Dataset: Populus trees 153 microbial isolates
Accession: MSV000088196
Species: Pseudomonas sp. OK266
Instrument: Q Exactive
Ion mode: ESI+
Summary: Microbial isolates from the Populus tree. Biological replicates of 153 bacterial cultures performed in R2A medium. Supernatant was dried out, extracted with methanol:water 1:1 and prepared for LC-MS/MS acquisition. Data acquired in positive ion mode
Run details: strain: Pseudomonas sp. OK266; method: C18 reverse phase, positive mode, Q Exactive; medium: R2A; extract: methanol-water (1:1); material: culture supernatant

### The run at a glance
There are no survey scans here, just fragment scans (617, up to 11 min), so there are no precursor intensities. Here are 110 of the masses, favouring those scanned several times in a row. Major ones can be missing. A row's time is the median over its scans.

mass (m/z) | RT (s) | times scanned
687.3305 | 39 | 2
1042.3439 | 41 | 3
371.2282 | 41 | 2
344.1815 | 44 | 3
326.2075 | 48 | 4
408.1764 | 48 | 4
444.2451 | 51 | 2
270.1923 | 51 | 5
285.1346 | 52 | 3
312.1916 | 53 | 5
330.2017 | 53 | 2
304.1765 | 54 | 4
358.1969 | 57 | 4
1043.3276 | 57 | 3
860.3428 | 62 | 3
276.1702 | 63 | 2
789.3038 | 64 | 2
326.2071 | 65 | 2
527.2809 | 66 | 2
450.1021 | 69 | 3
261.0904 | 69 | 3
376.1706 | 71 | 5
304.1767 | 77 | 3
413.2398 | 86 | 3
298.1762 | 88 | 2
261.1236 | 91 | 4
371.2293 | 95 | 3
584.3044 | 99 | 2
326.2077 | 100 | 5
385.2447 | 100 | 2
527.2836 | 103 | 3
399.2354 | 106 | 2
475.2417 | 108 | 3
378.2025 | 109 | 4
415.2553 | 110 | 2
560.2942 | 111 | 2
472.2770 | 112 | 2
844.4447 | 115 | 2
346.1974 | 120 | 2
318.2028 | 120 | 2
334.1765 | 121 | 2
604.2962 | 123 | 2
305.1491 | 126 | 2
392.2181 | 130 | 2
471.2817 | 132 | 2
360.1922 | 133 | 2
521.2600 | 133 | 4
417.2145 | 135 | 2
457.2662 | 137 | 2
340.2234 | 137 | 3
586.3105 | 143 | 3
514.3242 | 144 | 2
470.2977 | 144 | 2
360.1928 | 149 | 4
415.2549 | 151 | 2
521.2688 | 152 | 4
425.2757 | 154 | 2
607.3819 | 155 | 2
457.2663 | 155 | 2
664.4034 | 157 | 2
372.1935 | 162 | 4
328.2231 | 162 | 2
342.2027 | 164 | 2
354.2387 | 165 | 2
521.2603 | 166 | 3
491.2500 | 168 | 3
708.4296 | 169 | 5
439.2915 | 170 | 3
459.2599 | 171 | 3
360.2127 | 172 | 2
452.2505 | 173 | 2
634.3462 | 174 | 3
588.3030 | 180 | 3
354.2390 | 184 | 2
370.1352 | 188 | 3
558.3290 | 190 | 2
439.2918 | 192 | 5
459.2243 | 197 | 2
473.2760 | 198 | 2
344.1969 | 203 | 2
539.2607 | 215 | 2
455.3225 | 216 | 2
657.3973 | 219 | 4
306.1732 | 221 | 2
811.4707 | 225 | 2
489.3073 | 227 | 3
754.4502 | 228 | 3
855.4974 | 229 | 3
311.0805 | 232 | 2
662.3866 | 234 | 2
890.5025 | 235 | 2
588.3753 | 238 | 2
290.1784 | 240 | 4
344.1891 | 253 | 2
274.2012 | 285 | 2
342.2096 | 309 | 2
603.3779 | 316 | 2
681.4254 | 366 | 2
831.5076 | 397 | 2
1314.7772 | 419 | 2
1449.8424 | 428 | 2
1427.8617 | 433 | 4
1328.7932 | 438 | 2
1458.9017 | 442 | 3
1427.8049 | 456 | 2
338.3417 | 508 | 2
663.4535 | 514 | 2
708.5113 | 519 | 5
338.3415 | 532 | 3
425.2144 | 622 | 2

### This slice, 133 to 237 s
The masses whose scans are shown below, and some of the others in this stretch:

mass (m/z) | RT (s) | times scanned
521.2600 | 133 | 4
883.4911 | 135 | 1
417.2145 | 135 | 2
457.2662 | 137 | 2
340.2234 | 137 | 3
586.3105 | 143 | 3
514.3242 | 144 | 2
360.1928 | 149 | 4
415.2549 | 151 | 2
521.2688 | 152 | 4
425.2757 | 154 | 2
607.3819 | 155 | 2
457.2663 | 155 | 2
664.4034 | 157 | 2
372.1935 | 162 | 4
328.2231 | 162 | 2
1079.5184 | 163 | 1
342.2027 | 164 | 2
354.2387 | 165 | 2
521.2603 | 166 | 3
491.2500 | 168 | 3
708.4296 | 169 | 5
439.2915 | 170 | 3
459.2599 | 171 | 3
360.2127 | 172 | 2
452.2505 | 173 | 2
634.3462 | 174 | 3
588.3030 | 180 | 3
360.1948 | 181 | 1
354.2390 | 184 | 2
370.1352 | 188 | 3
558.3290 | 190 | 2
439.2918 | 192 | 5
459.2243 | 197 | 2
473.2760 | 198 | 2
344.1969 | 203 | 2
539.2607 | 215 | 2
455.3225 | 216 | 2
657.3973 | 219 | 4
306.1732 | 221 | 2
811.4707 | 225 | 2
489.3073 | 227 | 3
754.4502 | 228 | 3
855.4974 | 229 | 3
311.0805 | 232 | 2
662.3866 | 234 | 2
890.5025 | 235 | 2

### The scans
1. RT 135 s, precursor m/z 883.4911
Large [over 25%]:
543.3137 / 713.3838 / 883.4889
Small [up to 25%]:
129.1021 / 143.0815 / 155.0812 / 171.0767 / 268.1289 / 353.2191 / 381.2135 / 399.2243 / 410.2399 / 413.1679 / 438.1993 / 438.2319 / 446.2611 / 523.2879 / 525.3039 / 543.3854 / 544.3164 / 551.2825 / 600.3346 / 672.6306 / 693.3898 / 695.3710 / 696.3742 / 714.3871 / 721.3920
Low-mass fragments fit 171.0767 C7H11N2O3+, 129.1021 C6H13N2O+.

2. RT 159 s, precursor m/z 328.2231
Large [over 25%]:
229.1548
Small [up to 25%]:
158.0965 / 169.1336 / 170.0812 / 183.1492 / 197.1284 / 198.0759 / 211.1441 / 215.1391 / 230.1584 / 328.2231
Ion C16H30N3O4+, likely [M+H]+ of C16H29N3O4; structure open. (p = 1.00). Class: Carboxylic acids and derivatives.
Annotated peaks:
  169.1336 = C9H17N2O+
  183.1492 = C10H19N2O+
  197.1284 = C10H17N2O2+
  229.1548 = C11H21N2O3+ (loss of C5H9NO)
  328.2231 = precursor
Ranked candidates for C16H29N3O4 [M+H]+:
  Diprotin B, CC(C)CC(NC(=O)C1CCCN1C(=O)C(N)C(C)C)C(=O)O: 0.19
  CCC(C)C(NC(=O)C1CCCN1C(=O)C(N)C(C)C)C(=O)O: 0.09
  not listed: 0.72

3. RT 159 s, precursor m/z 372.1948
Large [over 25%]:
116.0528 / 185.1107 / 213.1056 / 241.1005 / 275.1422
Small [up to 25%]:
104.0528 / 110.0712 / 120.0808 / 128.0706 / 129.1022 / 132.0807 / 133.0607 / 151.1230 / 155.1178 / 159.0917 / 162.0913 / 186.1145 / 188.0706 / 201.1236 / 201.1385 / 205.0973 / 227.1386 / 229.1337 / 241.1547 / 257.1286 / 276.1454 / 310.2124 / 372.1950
Ion C17H30N3O4S+, likely [M+H]+ of C17H29N3O4S; structure open. This scan alone may not settle the call. (p = 0.75).
Annotated peaks:
  104.0528 = C4H10NS+
  116.0528 = C5H10NS+
  120.0808 = C8H10N+
  128.0706 = C6H10NO2+
  132.0807 = C9H10N+
  133.0607 = C4H9N2O3+
  151.1230 = C9H15N2+
  155.1178 = C8H15N2O+
  159.0917 = C10H11N2+
  162.0913 = C10H12NO+
  185.1107 = C9H17N2S+
  188.0706 = C11H10NO2+
  201.1236 = C9H17N2O3+
  201.1385 = C13H17N2+
  205.0973 = C11H13N2O2+
  213.1056 = C10H17N2OS+
  227.1386 = C11H19N2O3+
  229.1337 = C14H17N2O+
  241.1005 = C11H17N2O2S+
  241.1547 = C12H21N2O3+
  257.1286 = C15H17N2O2+
  275.1422 = C12H23N2O3S+ (loss of C5H7NO)
  310.2124 = C16H28N3O3+ (loss of CH2OS)
  372.1950 = precursor

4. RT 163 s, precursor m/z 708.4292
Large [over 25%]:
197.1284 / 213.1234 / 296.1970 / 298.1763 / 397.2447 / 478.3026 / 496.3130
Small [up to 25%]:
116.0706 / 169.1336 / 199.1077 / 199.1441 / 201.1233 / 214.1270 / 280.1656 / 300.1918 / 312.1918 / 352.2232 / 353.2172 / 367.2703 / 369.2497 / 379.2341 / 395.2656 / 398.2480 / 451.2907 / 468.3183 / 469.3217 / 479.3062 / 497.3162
Likely CC(C)C(NC(=O)C(NC(=O)C1CCCN1C(=O)C(N)C(C)O)C(C)C)C(=O)NC(C(=O)N1CCCC1C(=O)N1CCCC1C(=O)O)C(C)C or a close isomer (C34H57N7O9, [M+H]+). (p = 0.80). Class: Polypeptides.
Annotated peaks:
  116.0706 = C5H10NO2+
  169.1336 = C9H17N2O+
  197.1284 = C10H17N2O2+
  199.1077 = C9H15N2O3+
  199.1441 = C10H19N2O2+
  213.1234 = C10H17N2O3+
  280.1656 = C14H22N3O3+
  296.1970 = C15H26N3O3+
  298.1763 = C14H24N3O4+
  300.1918 = C14H26N3O4+
  312.1918 = C15H26N3O4+
  352.2232 = C18H30N3O4+
  496.3130 = C24H42N5O6+

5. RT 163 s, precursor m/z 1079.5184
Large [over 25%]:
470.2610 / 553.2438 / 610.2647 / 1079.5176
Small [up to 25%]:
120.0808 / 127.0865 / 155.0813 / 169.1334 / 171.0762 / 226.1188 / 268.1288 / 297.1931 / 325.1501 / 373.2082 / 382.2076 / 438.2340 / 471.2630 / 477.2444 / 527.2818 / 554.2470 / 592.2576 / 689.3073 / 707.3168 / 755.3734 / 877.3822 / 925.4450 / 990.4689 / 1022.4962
Best ion formula, uncertain: C47H75N12O15S+. (p = 0.53).
Annotated peaks:
  120.0808 = C8H10N+
  127.0865 = C6H11N2O+
  155.0813 = C7H11N2O2+
  169.1334 = C9H17N2O+
  171.0762 = C7H11N2O3+
  268.1288 = C12H18N3O4+
  990.4689 = C44H68N11O13S+ (loss of C3H7NO2)
  1022.4962 = C45H72N11O14S+ (loss of C2H3NO)
  1079.5176 = precursor

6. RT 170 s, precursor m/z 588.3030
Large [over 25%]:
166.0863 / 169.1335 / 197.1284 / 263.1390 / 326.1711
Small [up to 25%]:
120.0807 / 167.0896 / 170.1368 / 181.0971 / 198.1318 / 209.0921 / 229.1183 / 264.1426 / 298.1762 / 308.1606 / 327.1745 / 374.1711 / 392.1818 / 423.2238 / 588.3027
Likely CC(C)C(NC(=O)C1CCCN1)C(=O)NC(CCC(=O)O)C(=O)N1CCCC1C(=O)NC(Cc1ccccc1)C(=O)O or a close isomer (C29H41N5O8, [M+H]+). (p = 0.80). Class: Polypeptides.
Annotated peaks:
  120.0807 = C8H10N+
  166.0863 = C9H12NO2+
  169.1335 = C9H17N2O+
  181.0971 = C9H13N2O2+
  197.1284 = C10H17N2O2+
  209.0921 = C10H13N2O3+
  263.1390 = C14H19N2O3+
  298.1762 = C14H24N3O4+
  308.1606 = C15H22N3O4+
  326.1711 = C15H24N3O5+
  374.1711 = C19H24N3O5+
  392.1818 = C19H26N3O6+
  588.3027 = precursor

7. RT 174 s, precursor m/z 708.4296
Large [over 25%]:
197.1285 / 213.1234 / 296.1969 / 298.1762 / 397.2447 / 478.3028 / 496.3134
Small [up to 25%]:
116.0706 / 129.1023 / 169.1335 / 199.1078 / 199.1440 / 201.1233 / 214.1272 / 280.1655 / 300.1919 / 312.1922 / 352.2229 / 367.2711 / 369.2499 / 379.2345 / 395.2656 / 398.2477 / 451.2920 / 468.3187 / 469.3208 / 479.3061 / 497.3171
Likely CC(C)C(NC(=O)C(NC(=O)C1CCCN1C(=O)C(N)C(C)O)C(C)C)C(=O)NC(C(=O)N1CCCC1C(=O)N1CCCC1C(=O)O)C(C)C or a close isomer (C34H57N7O9, [M+H]+). (p = 0.80). Class: Polypeptides.
Annotated peaks:
  116.0706 = C5H10NO2+
  129.1023 = C6H13N2O+
  169.1335 = C9H17N2O+
  197.1285 = C10H17N2O2+
  199.1078 = C9H15N2O3+
  199.1440 = C10H19N2O2+
  201.1233 = C9H17N2O3+
  213.1234 = C10H17N2O3+
  280.1655 = C14H22N3O3+
  296.1969 = C15H26N3O3+
  298.1762 = C14H24N3O4+
  300.1919 = C14H26N3O4+
  352.2229 = C18H30N3O4+
  367.2711 = C19H35N4O3+
  496.3134 = C24H42N5O6+

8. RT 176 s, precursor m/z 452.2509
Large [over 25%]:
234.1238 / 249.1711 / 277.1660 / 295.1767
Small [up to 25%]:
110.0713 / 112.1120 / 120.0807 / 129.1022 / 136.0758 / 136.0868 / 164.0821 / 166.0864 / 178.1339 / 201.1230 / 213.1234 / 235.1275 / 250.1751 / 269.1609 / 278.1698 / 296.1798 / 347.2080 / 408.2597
Best ion formula, uncertain: C21H34N5O6+. (p = 0.60).
Annotated peaks:
  110.0713 = C5H8N3+
  112.1120 = C7H14N+
  120.0807 = C8H10N+
  136.0868 = C7H10N3+
  234.1238 = C12H16N3O2+
  249.1711 = C13H21N4O+
  269.1609 = C12H21N4O3+
  277.1660 = C14H21N4O2+
  295.1767 = C14H23N4O3+
  347.2080 = C18H27N4O3+
  408.2597 = C20H34N5O4+ (loss of CO2)

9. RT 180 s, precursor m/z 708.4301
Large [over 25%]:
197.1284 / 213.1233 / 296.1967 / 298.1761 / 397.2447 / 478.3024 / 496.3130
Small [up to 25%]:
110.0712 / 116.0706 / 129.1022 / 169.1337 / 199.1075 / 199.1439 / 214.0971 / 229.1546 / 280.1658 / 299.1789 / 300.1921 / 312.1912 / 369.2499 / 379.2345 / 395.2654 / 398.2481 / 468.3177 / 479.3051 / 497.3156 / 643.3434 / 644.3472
Likely CC(C)C(NC(=O)C(NC(=O)C1CCCN1C(=O)C(N)C(C)O)C(C)C)C(=O)NC(C(=O)N1CCCC1C(=O)N1CCCC1C(=O)O)C(C)C or a close isomer (C34H57N7O9, [M+H]+). (p = 0.79). Class: Polypeptides.
Annotated peaks:
  110.0712 = C5H8N3+
  116.0706 = C5H10NO2+
  129.1022 = C6H13N2O+
  169.1337 = C9H17N2O+
  197.1284 = C10H17N2O2+
  199.1075 = C9H15N2O3+
  199.1439 = C10H19N2O2+
  213.1233 = C10H17N2O3+
  214.0971 = C12H12N3O+
  229.1546 = C11H21N2O3+
  280.1658 = C14H22N3O3+
  296.1967 = C15H26N3O3+
  298.1761 = C14H24N3O4+
  300.1921 = C14H26N3O4+
  312.1912 = C15H26N3O4+
  496.3130 = C24H42N5O6+

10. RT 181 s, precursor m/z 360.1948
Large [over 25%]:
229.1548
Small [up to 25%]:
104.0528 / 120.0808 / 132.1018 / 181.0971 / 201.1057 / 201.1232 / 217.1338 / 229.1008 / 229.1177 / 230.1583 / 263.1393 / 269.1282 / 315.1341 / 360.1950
[M+H]+ of C16H29N3O4S; a weak lead is Met-Pro-Ile, CCC(C)C(NC(=O)C1CCCN1C(=O)C(N)CCSC)C(=O)O or something close to it. (p = 0.51).
Annotated peaks:
  104.0528 = C4H10NS+
  201.1057 = C9H17N2OS+
  201.1232 = C9H17N2O3+
  229.1008 = C10H17N2O2S+
  229.1548 = C11H21N2O3+
  263.1393 = C14H19N2O3+
  360.1950 = precursor

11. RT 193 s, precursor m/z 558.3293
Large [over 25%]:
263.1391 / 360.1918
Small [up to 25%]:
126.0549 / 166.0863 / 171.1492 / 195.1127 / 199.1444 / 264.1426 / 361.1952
Likely CC(C)C(N)C(=O)NC(C(=O)N1CCCC1C(=O)N1CCCC1C(=O)NC(Cc1ccccc1)C(=O)O)C(C)C or a close isomer (C29H43N5O6, [M+H]+). (p = 0.78). Class: Polypeptides.
Annotated peaks:
  195.1127 = C10H15N2O2+
  263.1391 = C14H19N2O3+
  360.1918 = C19H26N3O4+

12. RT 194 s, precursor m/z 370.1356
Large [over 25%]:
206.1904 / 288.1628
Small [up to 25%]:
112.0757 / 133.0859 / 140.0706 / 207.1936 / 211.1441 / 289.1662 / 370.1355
Low-mass fragments fit 140.0706 C7H10NO2+, 112.0757 C6H10NO+.

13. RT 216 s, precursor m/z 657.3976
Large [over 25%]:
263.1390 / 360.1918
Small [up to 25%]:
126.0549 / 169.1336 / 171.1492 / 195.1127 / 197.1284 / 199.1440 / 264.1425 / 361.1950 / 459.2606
Likely CC(C)C(N)C(=O)NC(C(=O)NC(C(=O)N1CCCC1C(=O)N1CCCC1C(=O)NC(Cc1ccccc1)C(=O)O)C(C)C)C(C)C or a close isomer (C34H52N6O7, [M+H]+). (p = 0.72). Class: Polypeptides.
Annotated peaks:
  197.1284 = C10H17N2O2+
  199.1440 = C10H19N2O2+
  263.1390 = C14H19N2O3+
  360.1918 = C19H26N3O4+

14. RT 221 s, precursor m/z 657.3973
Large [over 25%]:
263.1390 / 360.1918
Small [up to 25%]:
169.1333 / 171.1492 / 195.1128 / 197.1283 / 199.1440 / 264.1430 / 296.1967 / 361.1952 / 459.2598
Likely CC(C)C(N)C(=O)NC(C(=O)NC(C(=O)N1CCCC1C(=O)N1CCCC1C(=O)NC(Cc1ccccc1)C(=O)O)C(C)C)C(C)C or a close isomer (C34H52N6O7, [M+H]+). (p = 0.72). Class: Polypeptides.
Annotated peaks:
  197.1283 = C10H17N2O2+
  199.1440 = C10H19N2O2+
  263.1390 = C14H19N2O3+
  360.1918 = C19H26N3O4+

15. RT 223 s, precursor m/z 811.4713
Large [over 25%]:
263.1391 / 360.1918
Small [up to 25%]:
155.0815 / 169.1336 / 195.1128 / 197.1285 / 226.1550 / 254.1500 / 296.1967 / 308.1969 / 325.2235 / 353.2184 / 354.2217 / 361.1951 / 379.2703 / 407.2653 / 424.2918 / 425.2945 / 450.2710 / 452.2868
Best ion formula, uncertain: C41H63N8O9+. (p = 0.76).
Annotated peaks:
  155.0815 = C7H11N2O2+
  169.1336 = C9H17N2O+
  197.1285 = C10H17N2O2+
  254.1500 = C12H20N3O3+
  263.1391 = C14H19N2O3+
  308.1969 = C16H26N3O3+
  360.1918 = C19H26N3O4+

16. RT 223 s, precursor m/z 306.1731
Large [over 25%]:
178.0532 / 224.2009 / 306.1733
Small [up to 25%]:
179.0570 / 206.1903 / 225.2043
Best ion formula, uncertain: C14H28NO4S+. (p = 0.54).
Annotated peaks:
  178.0532 = C6H12NO3S+
  206.1903 = C14H24N+
  224.2009 = C14H26NO+ (loss of H2O3S)
  306.1733 = precursor

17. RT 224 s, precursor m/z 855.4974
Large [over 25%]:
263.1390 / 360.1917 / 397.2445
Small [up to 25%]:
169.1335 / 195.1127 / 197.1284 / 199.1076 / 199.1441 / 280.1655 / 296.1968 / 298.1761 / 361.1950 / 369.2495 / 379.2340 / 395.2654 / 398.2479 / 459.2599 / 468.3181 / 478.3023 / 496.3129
[M+H]+ of C43H66N8O10; a weak lead is CC(C)C(NC(=O)C(NC(=O)C1CCCN1C(=O)C(N)C(C)O)C(C)C)C(=O)NC(C(=O)N1CCCC1C(=O)N1CCCC1C(=O)NC(Cc1ccccc1)C(=O)O)C(C)C or something close to it. (p = 0.63). Class: Polypeptides.
Annotated peaks:
  169.1335 = C9H17N2O+
  197.1284 = C10H17N2O2+
  263.1390 = C14H19N2O3+
  296.1968 = C15H26N3O3+
  298.1761 = C14H24N3O4+
  360.1917 = C19H26N3O4+

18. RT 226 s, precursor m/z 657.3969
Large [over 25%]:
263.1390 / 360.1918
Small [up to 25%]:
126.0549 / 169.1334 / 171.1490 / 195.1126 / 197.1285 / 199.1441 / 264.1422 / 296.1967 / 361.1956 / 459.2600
Likely CC(C)C(N)C(=O)NC(C(=O)NC(C(=O)N1CCCC1C(=O)N1CCCC1C(=O)NC(Cc1ccccc1)C(=O)O)C(C)C)C(C)C or a close isomer (C34H52N6O7, [M+H]+). (p = 0.72). Class: Polypeptides.
Annotated peaks:
  197.1285 = C10H17N2O2+
  199.1441 = C10H19N2O2+
  263.1390 = C14H19N2O3+
  360.1918 = C19H26N3O4+

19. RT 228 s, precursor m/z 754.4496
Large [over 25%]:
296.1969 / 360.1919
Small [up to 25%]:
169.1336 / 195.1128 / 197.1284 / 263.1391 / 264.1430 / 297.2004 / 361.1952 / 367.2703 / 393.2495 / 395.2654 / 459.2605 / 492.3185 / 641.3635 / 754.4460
Ion C39H60N7O8+, likely [M+H]+ of C39H59N7O8; structure open. (p = 0.88). Class: Polypeptides.
Annotated peaks:
  169.1336 = C9H17N2O+
  197.1284 = C10H17N2O2+
  263.1391 = C14H19N2O3+
  296.1969 = C15H26N3O3+
  360.1919 = C19H26N3O4+
  754.4460 = precursor
Ranked candidates for C39H59N7O8 [M+H]+:
  CC(C)C(N)C(=O)N1CCCC1C(=O)NC(C(=O)NC(C(=O)N1CCCC1C(=O)N1CCCC1C(=O)NC(Cc1ccccc1)C(=O)O)C(C)C)C(C)C (in silico): 0.12
  not listed: 0.88

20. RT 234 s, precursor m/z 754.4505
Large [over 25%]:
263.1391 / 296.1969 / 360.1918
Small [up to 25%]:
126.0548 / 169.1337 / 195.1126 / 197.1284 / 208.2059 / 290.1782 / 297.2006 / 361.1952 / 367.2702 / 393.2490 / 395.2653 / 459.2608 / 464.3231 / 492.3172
Best ion formula, uncertain: C39H60N7O8+. (p = 0.69).
Annotated peaks:
  169.1337 = C9H17N2O+
  197.1284 = C10H17N2O2+
  263.1391 = C14H19N2O3+
  296.1969 = C15H26N3O3+
  360.1918 = C19H26N3O4+
Ranked candidates for C39H59N7O8 [M+H]+:
  CC(C)C(NC(=O)C1CCCN1)C(=O)NC(C(=O)NC(C(=O)N1CCCC1C(=O)N1CCCC1C(=O)NC(Cc1ccccc1)C(=O)O)C(C)C)C(C)C (in silico): 0.07
  CC(C)C(N)C(=O)N1CCCC1C(=O)NC(C(=O)NC(C(=O)N1CCCC1C(=O)N1CCCC1C(=O)NC(Cc1ccccc1)C(=O)O)C(C)C)C(C)C (in silico): 0.03
  not listed: 0.90

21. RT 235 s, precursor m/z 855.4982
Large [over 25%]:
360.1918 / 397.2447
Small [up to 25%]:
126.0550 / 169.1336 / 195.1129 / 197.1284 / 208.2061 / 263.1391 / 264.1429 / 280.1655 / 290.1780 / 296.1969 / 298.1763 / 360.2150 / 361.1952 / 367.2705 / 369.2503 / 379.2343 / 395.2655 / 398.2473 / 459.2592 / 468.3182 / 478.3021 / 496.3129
[M+H]+ of C43H66N8O10; a weak lead is CC(C)C(NC(=O)C(NC(=O)C1CCCN1C(=O)C(N)C(C)O)C(C)C)C(=O)NC(C(=O)N1CCCC1C(=O)N1CCCC1C(=O)NC(Cc1ccccc1)C(=O)O)C(C)C or something close to it. (p = 0.61). Class: Polypeptides.
Annotated peaks:
  169.1336 = C9H17N2O+
  197.1284 = C10H17N2O2+
  263.1391 = C14H19N2O3+
  280.1655 = C14H22N3O3+
  296.1969 = C15H26N3O3+
  298.1763 = C14H24N3O4+
  360.1918 = C19H26N3O4+

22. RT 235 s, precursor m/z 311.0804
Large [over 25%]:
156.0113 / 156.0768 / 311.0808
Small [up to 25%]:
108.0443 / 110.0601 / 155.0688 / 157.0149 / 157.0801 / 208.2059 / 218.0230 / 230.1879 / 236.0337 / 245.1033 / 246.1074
[M+H]+ of C12H14N4O4S, probably Sulfadimethoxine, COc1cc(NS(=O)(=O)c2ccc(N)cc2)nc(OC)n1. (p = 0.76). Class: Benzene and substituted derivatives.
Annotated peaks:
  108.0443 = C6H6NO+
  156.0113 = C6H6NO2S+ (piece *S(=O)(=O)c1ccc(N)cc1)
  156.0768 = C6H10N3O2+ (piece *Nc1cc(OC)nc(OC)n1)
  218.0230 = C6H8N3O4S+ (piece *S(=O)(=O)Nc1cc(OC)nc(OC)n1)
  245.1033 = C12H13N4O2+ (loss of H2O2S)
  311.0808 = precursor
Ranked candidates for C12H14N4O4S [M+H]+:
  Sulfadimethoxine, COc1cc(NS(=O)(=O)c2ccc(N)cc2)nc(OC)n1: 0.76
  sulphamoprine, COc1cc(OC)nc(NS(=O)(=O)c2ccc(N)cc2)n1: 0.09
  Sulfadoxine, COc1ncnc(NS(=O)(=O)c2ccc(N)cc2)c1OC: 0.05
  not listed: 0.10

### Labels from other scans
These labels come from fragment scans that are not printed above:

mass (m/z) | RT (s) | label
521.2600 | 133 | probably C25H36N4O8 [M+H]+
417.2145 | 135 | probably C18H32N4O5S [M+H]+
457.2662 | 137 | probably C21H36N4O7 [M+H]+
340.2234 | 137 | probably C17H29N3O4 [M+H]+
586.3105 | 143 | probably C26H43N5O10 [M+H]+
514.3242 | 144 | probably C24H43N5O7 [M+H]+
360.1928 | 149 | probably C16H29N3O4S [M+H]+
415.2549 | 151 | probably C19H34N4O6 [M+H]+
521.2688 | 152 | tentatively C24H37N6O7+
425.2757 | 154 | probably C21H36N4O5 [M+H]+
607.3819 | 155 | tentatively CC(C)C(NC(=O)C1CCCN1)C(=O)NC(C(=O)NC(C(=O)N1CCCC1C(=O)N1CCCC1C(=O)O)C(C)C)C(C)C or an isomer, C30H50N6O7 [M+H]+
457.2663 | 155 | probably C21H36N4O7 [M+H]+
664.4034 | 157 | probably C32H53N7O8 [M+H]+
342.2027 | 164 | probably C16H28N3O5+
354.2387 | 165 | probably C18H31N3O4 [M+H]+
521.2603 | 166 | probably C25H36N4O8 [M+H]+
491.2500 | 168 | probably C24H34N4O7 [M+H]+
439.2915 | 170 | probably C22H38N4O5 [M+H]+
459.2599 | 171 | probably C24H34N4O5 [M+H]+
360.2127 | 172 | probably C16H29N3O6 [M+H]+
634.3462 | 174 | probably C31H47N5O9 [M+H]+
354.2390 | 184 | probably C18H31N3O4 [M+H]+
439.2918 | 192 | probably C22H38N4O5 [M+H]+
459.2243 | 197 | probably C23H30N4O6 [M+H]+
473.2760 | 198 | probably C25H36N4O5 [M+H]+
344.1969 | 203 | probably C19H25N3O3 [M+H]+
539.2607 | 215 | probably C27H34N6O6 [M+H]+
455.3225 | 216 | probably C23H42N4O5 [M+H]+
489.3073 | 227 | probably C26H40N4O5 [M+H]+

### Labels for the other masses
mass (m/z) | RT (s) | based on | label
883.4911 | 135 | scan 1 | unknown
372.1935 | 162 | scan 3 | probably C17H29N3O4S [M+H]+
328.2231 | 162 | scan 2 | probably C16H29N3O4 [M+H]+
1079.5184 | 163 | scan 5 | tentatively C47H75N12O15S+
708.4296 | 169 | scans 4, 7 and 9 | likely CC(C)C(NC(=O)C(NC(=O)C1CCCN1C(=O)C(N)C(C)O)C(C)C)C(=O)NC(C(=O)N1CCCC1C(=O)N1CCCC1C(=O)O)C(C)C or an isomer, C34H57N7O9 [M+H]+
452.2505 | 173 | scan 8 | tentatively C21H34N5O6+
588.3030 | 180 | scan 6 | likely CC(C)C(NC(=O)C1CCCN1)C(=O)NC(CCC(=O)O)C(=O)N1CCCC1C(=O)NC(Cc1ccccc1)C(=O)O or an isomer, C29H41N5O8 [M+H]+
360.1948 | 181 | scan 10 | tentatively Met-Pro-Ile or an isomer, C16H29N3O4S [M+H]+
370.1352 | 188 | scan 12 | unknown
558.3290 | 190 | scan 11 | likely CC(C)C(N)C(=O)NC(C(=O)N1CCCC1C(=O)N1CCCC1C(=O)NC(Cc1ccccc1)C(=O)O)C(C)C or an isomer, C29H43N5O6 [M+H]+
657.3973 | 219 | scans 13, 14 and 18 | likely CC(C)C(N)C(=O)NC(C(=O)NC(C(=O)N1CCCC1C(=O)N1CCCC1C(=O)NC(Cc1ccccc1)C(=O)O)C(C)C)C(C)C or an isomer, C34H52N6O7 [M+H]+
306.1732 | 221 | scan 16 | tentatively C14H28NO4S+
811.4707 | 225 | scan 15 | tentatively C41H63N8O9+
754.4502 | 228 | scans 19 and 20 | probably C39H59N7O8 [M+H]+
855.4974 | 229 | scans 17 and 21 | tentatively CC(C)C(NC(=O)C(NC(=O)C1CCCN1C(=O)C(N)C(C)O)C(C)C)C(=O)NC(C(=O)N1CCCC1C(=O)N1CCCC1C(=O)NC(Cc1ccccc1)C(=O)O)C(C)C or an isomer, C43H66N8O10 [M+H]+
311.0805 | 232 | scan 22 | likely Sulfadimethoxine, C12H14N4O4S [M+H]+, often an added standard
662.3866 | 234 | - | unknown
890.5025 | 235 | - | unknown